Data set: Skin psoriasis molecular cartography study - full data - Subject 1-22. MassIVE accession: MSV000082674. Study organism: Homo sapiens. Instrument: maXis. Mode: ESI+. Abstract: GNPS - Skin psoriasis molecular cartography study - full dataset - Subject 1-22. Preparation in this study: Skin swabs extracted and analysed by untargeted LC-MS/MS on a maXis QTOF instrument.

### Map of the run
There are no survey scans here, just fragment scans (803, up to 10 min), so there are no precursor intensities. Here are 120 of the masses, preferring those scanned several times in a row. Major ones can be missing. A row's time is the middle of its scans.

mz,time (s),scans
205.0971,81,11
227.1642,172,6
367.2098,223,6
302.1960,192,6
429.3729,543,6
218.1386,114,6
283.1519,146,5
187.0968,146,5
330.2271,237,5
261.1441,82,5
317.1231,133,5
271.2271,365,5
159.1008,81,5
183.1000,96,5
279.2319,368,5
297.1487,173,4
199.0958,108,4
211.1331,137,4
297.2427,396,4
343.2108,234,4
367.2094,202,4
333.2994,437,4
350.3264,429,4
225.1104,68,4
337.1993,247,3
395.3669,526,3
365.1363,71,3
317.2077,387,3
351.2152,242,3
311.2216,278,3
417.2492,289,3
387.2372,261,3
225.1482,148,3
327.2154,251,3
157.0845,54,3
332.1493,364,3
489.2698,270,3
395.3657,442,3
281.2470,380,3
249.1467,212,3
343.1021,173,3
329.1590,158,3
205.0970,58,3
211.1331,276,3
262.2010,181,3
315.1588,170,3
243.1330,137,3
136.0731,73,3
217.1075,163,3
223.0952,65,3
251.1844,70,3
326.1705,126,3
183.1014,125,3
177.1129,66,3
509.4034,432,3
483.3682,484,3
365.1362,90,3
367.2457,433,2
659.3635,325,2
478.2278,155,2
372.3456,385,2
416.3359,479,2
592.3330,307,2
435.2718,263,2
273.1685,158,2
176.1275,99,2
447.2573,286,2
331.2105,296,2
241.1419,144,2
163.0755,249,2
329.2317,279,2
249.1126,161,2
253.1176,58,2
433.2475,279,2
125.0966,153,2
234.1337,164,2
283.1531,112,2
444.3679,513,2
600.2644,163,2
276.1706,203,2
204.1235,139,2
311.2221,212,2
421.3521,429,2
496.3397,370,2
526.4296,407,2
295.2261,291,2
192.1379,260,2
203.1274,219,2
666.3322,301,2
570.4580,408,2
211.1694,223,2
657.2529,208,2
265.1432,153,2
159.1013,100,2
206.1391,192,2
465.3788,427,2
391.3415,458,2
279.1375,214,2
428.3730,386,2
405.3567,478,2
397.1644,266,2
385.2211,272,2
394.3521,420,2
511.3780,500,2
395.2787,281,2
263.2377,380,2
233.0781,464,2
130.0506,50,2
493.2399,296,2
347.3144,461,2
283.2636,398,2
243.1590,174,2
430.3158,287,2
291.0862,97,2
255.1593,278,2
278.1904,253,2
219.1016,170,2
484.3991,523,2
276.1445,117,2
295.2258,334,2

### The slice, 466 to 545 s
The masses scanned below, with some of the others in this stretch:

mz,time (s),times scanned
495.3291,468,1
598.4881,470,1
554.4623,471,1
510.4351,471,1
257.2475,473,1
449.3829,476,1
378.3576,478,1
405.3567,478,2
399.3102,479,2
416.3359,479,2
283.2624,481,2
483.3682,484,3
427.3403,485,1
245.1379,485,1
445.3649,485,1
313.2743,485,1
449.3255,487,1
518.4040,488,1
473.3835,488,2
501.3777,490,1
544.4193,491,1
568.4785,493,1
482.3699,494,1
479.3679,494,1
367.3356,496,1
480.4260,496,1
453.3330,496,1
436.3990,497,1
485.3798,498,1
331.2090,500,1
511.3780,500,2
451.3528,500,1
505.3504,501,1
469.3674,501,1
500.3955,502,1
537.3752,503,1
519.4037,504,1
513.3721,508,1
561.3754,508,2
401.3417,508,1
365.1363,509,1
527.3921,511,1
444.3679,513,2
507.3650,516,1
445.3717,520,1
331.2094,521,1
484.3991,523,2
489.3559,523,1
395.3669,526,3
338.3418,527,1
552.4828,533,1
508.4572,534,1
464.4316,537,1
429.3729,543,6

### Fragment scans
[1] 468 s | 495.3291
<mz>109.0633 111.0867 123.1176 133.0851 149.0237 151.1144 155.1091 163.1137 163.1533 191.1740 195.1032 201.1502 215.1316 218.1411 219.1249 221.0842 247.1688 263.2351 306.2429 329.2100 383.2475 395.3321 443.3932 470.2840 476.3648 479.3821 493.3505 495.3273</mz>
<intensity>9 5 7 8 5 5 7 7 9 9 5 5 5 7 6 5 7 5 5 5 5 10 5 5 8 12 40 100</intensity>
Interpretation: By mass alone: 123.1176 C9H15+. No confident formula. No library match.

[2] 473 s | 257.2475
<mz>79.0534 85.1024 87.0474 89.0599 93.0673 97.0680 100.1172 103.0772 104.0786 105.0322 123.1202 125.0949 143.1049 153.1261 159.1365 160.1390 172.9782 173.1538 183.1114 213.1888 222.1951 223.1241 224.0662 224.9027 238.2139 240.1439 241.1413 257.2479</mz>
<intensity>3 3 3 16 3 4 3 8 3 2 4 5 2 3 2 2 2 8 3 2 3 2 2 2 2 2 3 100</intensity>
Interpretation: Ion formula C16H33O2+; adduct and structure open. May be an in-source fragment.

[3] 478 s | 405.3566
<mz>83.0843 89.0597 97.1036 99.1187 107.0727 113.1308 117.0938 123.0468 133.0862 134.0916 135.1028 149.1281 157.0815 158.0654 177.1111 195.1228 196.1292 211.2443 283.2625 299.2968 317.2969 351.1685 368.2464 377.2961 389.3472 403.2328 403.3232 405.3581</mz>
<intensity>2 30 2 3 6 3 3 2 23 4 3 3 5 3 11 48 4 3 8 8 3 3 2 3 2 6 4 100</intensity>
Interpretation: C23H49O5+; most likely C23H48O5 as [M+H]+. No structure assigned. This scan alone may not settle the call.
Annotated peaks: 405.3581 C23H49O5+ (precursor) | 195.1228 C8H19O5+ | 83.0843 C6H11+

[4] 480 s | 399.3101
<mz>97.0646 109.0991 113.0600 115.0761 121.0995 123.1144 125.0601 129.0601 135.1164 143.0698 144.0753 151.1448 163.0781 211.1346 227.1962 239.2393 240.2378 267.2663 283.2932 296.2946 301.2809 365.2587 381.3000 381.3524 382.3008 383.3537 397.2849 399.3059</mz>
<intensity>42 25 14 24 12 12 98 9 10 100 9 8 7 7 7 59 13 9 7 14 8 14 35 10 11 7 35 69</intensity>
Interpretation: Mass differences fit H2O to 381.3000. By mass alone: 135.1164 C10H15+, 115.0761 C6H11O2+. No confident formula. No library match.

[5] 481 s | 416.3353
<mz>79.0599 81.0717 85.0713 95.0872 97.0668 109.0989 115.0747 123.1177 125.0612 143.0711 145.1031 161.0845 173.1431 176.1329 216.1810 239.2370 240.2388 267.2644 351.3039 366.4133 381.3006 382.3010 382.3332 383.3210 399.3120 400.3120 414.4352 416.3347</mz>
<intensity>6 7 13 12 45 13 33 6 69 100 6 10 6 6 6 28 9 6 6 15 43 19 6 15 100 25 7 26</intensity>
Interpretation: Tentative composition C23H46NO5+. This scan alone may not settle the call.
Annotated peaks: 416.3347 C23H46NO5+ (precursor) | 399.3120 C23H43O5+ (NH3 lost) | 381.3006 C23H41O4+ (H2O + NH3 lost) | 239.2370 C16H31O+ (C7H15NO4 lost) | 143.0711 C7H11O3+ | 123.1177 C9H15+ | 115.0747 C6H11O2+

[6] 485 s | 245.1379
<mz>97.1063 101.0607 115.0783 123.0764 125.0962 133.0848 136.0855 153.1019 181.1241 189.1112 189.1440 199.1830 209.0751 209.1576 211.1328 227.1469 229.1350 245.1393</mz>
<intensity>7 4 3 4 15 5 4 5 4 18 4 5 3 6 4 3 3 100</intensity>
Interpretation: Tentative composition C12H21O5+. This scan alone may not settle the call.

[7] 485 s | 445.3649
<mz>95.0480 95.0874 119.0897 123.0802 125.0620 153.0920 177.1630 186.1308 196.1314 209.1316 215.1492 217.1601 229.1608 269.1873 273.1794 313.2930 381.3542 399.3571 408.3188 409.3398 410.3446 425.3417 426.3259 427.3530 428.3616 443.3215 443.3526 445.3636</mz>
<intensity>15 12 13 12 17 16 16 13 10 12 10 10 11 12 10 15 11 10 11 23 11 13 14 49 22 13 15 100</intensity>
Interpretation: Tentative composition C29H49O3+. This scan alone may not settle the call.

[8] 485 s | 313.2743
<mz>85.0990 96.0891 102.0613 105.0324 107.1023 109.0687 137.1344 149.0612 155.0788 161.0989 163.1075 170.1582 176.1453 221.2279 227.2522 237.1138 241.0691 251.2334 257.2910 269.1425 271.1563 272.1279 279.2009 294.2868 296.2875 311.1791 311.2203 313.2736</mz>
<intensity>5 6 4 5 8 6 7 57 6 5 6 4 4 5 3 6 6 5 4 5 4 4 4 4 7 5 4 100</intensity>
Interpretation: Ion formula C19H37O3+; adduct and structure open. May be an in-source fragment.

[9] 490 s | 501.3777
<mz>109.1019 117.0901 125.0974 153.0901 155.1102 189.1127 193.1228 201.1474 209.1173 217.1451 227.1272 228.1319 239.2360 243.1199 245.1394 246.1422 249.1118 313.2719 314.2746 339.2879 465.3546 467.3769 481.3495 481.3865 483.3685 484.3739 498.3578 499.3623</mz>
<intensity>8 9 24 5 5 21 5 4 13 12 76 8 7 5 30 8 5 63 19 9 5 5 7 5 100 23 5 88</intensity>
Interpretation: Tentative composition C28H53O7+.
Annotated peaks: 483.3685 C28H51O6+ (H2O lost) | 465.3546 C28H49O5+ (2 H2O lost) | 339.2879 C21H39O3+ (C7H14O4 lost) | 313.2719 C19H37O3+ (C9H16O4 lost) | 249.1118 C14H17O4+ | 245.1394 C12H21O5+ | 239.2360 C16H31O+ | 227.1272 C12H19O4+ | 209.1173 C12H17O3+ | 201.1474 C11H21O3+ | 193.1228 C12H17O2+ | 189.1127 C9H17O4+ | 153.0901 C9H13O2+ | 117.0901 C6H13O2+ | 109.1019 C8H13+

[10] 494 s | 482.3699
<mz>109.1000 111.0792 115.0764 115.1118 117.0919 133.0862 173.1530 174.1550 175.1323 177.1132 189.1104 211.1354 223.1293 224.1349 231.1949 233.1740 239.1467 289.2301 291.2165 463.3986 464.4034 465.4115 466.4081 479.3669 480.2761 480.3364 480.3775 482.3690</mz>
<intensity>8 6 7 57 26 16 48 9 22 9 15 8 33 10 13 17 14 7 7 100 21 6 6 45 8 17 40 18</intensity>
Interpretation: By mass alone: 117.0919 C6H13O2+, 115.0764 C6H11O2+. No confident formula. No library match.

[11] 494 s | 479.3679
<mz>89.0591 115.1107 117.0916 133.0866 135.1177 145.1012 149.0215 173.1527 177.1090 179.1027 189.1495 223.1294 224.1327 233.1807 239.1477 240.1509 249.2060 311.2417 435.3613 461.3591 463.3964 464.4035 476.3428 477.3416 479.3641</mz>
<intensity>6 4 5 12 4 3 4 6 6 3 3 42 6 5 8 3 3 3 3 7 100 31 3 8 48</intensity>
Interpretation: By mass alone: 133.0866 C6H13O3+, 117.0916 C6H13O2+, 89.0591 C4H9O2+. No confident formula. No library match.

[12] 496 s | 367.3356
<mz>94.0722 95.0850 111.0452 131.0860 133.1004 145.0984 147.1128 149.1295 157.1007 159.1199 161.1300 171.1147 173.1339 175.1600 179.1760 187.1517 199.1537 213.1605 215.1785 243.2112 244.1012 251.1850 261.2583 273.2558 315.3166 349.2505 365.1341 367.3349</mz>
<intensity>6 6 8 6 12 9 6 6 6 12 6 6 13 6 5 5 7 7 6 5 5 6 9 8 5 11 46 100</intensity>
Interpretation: Tentative composition C27H43+. This scan alone may not settle the call.

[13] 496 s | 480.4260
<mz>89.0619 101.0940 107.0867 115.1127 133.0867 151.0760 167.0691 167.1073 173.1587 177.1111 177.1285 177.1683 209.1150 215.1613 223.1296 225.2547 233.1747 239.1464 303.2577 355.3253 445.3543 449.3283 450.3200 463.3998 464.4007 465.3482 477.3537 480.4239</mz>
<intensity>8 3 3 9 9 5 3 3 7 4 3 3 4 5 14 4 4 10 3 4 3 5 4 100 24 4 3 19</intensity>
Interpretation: C26H58NO6+; most likely C26H54O6 as [M+NH4]+. No structure assigned. Likely class: Organooxygen compounds. This scan alone may not settle the call.
Annotated peaks: 480.4239 C26H58NO6+ (precursor) | 463.3998 C26H55O6+ (NH3 lost) | 233.1747 C12H25O4+ | 151.0760 C9H11O2+ | 115.1127 C7H15O+
Possible structures for C26H54O6 [M+NH4]+ (probability): 2-[2-[2-[2-(2-hexadecoxyethoxy)ethoxy]ethoxy]ethoxy]ethanol, CCCCCCCCCCCCCCCCOCCOCCOCCOCCOCCO 42% | none of these 58%

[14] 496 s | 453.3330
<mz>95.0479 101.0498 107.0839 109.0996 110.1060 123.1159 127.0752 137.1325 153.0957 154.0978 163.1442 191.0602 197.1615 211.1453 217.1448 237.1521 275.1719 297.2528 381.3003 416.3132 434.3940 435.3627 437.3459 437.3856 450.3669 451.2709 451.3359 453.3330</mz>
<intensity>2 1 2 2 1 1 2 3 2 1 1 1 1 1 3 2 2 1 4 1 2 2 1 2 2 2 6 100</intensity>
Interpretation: Tentative composition C30H45O3+. This scan alone may not settle the call.

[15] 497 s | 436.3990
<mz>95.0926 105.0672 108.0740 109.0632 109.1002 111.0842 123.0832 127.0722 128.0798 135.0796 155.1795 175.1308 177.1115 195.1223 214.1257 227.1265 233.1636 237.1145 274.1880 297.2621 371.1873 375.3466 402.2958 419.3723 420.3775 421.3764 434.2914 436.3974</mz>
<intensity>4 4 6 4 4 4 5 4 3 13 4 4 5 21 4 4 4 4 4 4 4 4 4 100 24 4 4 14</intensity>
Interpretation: C24H54NO5+; most likely C24H50O5 as [M+NH4]+. No structure assigned. Likely class: Organooxygen compounds. This scan alone may not settle the call.
Annotated peaks: 436.3974 C24H54NO5+ (precursor) | 419.3723 C24H51O5+ (NH3 lost) | 375.3466 C22H47O4+ (C2H7NO lost) | 195.1223 C8H19O5+ | 135.0796 C9H11O+
Possible structures for C24H50O5 [M+NH4]+ (probability): 2-[2-[2-(2-hexadecoxyethoxy)ethoxy]ethoxy]ethanol, CCCCCCCCCCCCCCCCOCCOCCOCCOCCO 45% | none of these 55%

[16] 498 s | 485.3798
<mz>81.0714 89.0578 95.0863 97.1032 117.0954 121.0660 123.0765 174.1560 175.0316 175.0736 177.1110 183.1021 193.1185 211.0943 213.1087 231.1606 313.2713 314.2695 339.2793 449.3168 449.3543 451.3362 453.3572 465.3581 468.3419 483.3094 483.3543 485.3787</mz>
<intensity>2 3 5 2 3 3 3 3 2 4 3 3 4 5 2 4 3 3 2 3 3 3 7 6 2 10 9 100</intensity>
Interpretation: Comes out with scan 13, and the two masses fit one molecule, C26H54O6, as [M+NH4]+ there and [M+Na]+ here. That would make the ion C26H54NaO6+.

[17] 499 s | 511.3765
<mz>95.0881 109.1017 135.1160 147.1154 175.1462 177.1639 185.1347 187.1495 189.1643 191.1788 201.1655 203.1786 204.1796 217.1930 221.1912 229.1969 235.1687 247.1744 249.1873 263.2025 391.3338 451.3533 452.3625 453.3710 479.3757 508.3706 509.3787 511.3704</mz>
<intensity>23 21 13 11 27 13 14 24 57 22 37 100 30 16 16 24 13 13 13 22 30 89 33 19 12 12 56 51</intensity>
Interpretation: Mass differences fit C2H4O2 to 451.3533. By mass alone: 109.1017 C8H13+. No confident formula. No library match.

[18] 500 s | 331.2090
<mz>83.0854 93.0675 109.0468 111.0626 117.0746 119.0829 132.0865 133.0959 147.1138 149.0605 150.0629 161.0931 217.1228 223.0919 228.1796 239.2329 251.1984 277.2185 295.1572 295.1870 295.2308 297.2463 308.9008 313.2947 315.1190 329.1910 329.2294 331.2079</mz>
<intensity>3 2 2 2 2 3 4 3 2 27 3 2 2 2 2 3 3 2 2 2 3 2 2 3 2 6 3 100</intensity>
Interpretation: Mass differences fit HCl to 295.2308. By mass alone: 133.0959 C5H13N2O2+, 83.0854 C6H11+. No confident formula. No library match.

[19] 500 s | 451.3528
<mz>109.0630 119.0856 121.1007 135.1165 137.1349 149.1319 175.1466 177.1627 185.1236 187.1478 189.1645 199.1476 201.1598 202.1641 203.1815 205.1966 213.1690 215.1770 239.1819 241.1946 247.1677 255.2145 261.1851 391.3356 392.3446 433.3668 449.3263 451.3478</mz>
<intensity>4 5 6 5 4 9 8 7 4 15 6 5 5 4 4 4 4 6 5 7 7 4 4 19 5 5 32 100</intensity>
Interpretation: By mass alone: 149.1319 C11H17+, 135.1165 C10H15+, 121.1007 C9H13+, 119.0856 C9H11+. No confident formula. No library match.

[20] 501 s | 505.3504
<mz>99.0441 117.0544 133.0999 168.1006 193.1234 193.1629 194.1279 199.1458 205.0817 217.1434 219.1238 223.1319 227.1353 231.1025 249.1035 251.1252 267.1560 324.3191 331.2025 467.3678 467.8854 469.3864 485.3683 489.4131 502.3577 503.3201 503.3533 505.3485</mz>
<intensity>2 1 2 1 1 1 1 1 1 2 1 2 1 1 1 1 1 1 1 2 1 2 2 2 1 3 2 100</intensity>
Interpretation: Ion formula C28H50NaO6+; adduct and structure open. Another ion of the same compound would help confirm this.

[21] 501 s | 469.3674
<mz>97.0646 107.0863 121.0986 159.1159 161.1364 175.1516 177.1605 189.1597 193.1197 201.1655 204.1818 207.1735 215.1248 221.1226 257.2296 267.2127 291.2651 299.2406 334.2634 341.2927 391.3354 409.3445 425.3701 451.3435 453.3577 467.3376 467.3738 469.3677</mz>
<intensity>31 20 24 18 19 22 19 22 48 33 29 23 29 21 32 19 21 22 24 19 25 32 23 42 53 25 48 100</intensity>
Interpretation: Tentative composition C31H49O3+. Much of the strong signal is not assigned to this ion.

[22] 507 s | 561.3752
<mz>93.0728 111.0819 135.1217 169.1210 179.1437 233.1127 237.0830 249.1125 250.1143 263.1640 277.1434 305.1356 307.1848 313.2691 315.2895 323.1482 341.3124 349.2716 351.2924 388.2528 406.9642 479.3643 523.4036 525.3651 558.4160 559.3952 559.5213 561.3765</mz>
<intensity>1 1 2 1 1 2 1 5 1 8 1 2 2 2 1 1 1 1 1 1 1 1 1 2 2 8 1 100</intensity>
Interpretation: No confident formula. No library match.

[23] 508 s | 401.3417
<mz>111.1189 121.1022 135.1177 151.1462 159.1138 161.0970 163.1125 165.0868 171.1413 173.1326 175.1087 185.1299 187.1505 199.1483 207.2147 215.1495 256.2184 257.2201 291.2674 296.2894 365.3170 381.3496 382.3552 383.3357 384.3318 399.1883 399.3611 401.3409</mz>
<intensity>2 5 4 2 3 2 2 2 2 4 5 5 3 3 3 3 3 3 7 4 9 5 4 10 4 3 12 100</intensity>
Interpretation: Tentative composition C27H45O2+.

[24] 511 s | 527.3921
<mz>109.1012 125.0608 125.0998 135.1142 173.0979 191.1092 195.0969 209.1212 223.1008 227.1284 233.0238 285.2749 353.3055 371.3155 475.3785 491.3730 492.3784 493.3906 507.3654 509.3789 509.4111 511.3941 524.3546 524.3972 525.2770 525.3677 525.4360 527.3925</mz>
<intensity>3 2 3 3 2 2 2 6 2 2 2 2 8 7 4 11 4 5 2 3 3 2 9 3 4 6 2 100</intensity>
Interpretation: Mass differences fit H2O to 509.3789, 2 H2O to 491.3730. By mass alone: 125.0608 C7H9O2+, 109.1012 C8H13+. No confident formula. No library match.

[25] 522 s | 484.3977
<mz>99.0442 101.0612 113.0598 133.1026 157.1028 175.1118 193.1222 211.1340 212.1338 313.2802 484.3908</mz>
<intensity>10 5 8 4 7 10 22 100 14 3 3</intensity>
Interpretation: C28H54NO5+; most likely C28H50O5 as [M+NH4]+. No structure assigned.
Annotated peaks: 211.1340 C12H19O3+ | 193.1222 C12H17O2+ | 175.1118 C12H15O+ | 113.0598 C6H9O2+ | 99.0442 C5H7O2+

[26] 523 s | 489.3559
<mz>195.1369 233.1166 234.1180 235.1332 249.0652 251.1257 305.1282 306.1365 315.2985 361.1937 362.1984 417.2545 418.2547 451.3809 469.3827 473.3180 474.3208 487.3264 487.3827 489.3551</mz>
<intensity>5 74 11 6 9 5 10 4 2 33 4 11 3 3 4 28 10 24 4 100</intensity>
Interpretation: Comes out with scan 25, and together they fit one molecule, C28H50O5, as [M+NH4]+ there and [M+Na]+ here. The ion is then C28H50NaO5+.

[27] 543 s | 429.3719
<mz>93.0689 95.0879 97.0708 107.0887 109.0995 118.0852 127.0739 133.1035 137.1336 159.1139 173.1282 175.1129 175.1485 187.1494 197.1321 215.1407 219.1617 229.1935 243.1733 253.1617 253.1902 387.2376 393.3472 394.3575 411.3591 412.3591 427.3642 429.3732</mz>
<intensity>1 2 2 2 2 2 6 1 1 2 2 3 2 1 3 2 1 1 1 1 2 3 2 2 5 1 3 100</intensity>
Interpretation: Ion formula C29H49O2+; adduct and structure open.

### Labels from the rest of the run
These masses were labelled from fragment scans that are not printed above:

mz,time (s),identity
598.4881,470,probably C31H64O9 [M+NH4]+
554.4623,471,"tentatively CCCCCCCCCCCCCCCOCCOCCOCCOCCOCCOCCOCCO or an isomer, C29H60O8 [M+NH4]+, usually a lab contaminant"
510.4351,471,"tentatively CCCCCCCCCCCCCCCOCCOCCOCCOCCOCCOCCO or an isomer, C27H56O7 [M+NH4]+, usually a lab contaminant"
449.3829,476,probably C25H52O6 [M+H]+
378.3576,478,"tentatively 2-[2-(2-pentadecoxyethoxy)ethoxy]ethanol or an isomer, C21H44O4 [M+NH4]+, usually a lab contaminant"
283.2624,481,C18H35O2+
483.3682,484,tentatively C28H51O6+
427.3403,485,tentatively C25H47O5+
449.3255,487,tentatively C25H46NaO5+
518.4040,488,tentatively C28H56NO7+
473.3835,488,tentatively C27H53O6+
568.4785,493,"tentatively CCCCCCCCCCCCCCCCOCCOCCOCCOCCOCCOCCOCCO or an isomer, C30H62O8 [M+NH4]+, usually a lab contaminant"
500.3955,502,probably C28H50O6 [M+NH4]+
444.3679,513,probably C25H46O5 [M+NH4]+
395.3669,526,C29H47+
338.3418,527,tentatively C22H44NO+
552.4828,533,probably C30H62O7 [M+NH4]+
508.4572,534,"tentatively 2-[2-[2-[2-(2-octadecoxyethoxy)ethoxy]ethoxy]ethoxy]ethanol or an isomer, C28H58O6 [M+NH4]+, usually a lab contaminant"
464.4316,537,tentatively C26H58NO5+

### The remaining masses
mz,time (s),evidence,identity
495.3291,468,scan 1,unassigned
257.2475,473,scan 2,probably C16H33O2+
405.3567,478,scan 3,probably C23H48O5 [M+H]+
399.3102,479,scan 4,unassigned
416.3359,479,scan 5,tentatively C23H46NO5+
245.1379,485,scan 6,tentatively C12H21O5+
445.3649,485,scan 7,tentatively C29H49O3+
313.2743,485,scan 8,probably C19H37O3+
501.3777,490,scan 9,tentatively C28H53O7+
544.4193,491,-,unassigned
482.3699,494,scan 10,unassigned
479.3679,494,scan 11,unassigned
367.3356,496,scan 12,tentatively C27H43+
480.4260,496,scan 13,probably C26H54O6 [M+NH4]+
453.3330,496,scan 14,tentatively C30H45O3+
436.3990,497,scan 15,probably C24H50O5 [M+NH4]+
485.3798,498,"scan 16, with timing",probably [M+Na]+ of the molecule that gives 480.4260 (C26H54O6)
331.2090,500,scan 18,unassigned
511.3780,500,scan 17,unassigned
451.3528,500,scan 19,unassigned
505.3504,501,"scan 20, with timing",probably [M+Na]+ of the molecule that gives 500.3955 (C28H50O6)
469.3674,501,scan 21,tentatively C31H49O3+ (the spectrum may be mixed)
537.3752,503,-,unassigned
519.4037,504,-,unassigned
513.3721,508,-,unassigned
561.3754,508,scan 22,unassigned
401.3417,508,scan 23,tentatively C27H45O2+
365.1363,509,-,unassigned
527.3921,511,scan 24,unassigned
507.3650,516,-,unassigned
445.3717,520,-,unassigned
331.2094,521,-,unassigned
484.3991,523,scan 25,probably C28H50O5 [M+NH4]+
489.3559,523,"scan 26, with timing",probably [M+Na]+ of the molecule that gives 484.3991 (C28H50O5)
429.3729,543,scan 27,probably C29H49O2+

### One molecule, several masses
- At 496 s, 2 masses probably come from one molecule, C26H54O6: 480.4260 [M+NH4]+ and 485.3798 [M+Na]+.
- At 502 s, 2 masses probably come from one molecule, C28H50O6: 500.3955 [M+NH4]+ and 505.3504 [M+Na]+.
- At 523 s, 2 masses probably come from one molecule, C28H50O5: 484.3991 [M+NH4]+ and 489.3559 [M+Na]+.